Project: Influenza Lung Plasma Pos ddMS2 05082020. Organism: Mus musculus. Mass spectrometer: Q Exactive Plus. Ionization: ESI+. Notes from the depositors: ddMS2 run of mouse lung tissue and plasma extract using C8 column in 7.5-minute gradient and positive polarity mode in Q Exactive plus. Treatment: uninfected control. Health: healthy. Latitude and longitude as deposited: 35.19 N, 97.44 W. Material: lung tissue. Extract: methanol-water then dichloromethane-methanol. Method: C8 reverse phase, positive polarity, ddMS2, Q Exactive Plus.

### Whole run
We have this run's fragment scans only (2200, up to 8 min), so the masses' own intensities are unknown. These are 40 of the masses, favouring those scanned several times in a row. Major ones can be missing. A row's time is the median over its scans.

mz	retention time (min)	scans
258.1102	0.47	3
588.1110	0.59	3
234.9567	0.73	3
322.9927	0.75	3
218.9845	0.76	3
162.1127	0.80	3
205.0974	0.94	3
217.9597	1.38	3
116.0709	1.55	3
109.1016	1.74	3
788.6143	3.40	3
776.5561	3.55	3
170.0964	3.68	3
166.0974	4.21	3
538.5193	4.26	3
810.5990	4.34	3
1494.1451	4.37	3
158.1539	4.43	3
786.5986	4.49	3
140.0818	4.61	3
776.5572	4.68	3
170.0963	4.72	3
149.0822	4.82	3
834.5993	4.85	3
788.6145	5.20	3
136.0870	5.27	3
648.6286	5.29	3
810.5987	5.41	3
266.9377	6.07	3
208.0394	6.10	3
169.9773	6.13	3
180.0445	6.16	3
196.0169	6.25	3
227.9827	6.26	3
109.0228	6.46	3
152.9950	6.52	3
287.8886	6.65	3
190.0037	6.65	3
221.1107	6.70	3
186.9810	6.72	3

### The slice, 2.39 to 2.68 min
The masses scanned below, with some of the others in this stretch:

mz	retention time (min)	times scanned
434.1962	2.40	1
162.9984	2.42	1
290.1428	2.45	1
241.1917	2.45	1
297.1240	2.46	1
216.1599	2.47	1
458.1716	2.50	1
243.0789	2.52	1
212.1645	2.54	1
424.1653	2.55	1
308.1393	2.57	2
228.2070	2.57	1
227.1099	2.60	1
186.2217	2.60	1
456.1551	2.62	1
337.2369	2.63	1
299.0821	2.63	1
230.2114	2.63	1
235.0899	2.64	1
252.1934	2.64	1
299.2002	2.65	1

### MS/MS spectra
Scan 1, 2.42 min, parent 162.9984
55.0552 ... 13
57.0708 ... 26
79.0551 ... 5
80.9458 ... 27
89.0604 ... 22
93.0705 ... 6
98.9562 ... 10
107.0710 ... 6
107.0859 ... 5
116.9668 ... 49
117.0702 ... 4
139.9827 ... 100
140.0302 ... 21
Likely inorganic or metal-containing ion. Estimated probability 0.80.

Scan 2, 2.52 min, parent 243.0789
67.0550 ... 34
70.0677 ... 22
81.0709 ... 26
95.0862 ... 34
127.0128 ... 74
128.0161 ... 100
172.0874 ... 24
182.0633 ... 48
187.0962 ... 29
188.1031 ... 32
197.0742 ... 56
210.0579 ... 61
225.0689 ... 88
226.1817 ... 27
Losses from the precursor: H2O to 225.0689, CH2O2 to 197.0742. Low-mass fragments fit 95.0862 C7H11+, 81.0709 C6H9+, 67.0550 C5H7+. No confident formula. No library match.

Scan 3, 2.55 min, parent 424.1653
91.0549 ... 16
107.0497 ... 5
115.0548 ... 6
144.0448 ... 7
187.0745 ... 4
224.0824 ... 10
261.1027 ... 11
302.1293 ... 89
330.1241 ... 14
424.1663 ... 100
[M+H]+ of C26H21N3O3, probably coelenterazine, Oc1ccc(Cc2nc3c(Cc4ccccc4)nc(-c4ccc(O)cc4)cn3c2O)cc1. Estimated probability 0.80. Class: Imidazopyrazines.
Possible structures for C26H21N3O3 [M+H]+ (probability):
  coelenterazine, Oc1ccc(Cc2nc3c(Cc4ccccc4)nc(-c4ccc(O)cc4)cn3c2O)cc1: 0.80
  other: 0.20

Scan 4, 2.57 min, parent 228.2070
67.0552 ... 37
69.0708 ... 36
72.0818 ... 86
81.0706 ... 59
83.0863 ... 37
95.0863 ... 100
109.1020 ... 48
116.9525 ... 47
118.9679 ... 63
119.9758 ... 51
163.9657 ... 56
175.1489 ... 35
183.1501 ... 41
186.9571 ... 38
Losses from the precursor: C2H7N to 183.1501. Composition C12H26N3O+; not identified further. A better scan would help confirm this. Estimated probability 0.94.

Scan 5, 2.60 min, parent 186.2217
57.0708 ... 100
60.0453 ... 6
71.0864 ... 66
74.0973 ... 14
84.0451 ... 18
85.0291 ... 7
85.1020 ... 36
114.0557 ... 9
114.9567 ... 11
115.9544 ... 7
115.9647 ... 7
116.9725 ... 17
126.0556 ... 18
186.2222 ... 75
Composition C12H28N+; not identified further. A better scan would help confirm this. Estimated probability 0.96.

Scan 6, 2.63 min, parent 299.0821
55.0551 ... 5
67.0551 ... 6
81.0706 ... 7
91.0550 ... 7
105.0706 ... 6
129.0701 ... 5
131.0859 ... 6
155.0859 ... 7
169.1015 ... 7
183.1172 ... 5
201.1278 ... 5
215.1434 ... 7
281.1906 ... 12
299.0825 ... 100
Low-mass fragments fit 169.1015 C13H13+, 155.0859 C12H11+, 91.0550 C7H7+, 81.0706 C6H9+, 67.0551 C5H7+. Possible markers: 91.0550 (benzyl or tropylium). No confident formula. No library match.

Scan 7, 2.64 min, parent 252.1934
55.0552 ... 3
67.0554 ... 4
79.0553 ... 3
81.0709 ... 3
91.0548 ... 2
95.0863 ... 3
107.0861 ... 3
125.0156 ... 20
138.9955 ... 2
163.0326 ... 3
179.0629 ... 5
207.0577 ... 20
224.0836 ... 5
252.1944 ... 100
Composition C13H27NNaO2+; not identified further. Another ion of the same compound would help confirm this.

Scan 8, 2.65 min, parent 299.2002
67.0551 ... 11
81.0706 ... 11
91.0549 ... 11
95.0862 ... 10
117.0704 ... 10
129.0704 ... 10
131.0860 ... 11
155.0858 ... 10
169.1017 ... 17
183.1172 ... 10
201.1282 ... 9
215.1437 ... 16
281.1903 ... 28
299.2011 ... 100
Losses from the precursor: H2O to 281.1903. Composition C20H27O2+; not identified further. Estimated probability 1.00.

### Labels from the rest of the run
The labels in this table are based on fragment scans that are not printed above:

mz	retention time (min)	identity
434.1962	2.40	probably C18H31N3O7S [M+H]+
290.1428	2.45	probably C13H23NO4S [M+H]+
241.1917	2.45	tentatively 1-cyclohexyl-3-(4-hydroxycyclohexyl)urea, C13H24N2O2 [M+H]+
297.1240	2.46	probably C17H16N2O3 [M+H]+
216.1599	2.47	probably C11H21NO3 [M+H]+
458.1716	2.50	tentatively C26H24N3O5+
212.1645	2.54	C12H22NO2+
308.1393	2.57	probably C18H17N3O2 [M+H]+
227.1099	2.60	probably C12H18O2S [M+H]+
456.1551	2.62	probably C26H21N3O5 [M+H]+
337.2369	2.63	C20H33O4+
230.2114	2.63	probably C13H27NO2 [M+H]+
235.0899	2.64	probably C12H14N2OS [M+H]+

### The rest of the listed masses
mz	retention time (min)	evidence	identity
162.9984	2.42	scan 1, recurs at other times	probably an inorganic or metal-containing ion (perhaps background, or a peak's tail)
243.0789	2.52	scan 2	unassigned
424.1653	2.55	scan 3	likely coelenterazine, C26H21N3O3 [M+H]+
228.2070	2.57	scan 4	probably C12H26N3O+
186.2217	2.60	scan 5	probably C12H28N+
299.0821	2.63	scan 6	unassigned
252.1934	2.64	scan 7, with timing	probably [M+Na]+ of the molecule that gives 230.2114 (C13H27NO2)
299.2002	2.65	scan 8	C20H27O2+

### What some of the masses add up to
- At 2.63 min, 2 masses probably come from one molecule, C13H27NO2: 230.2114 [M+H]+ and 252.1934 [M+Na]+.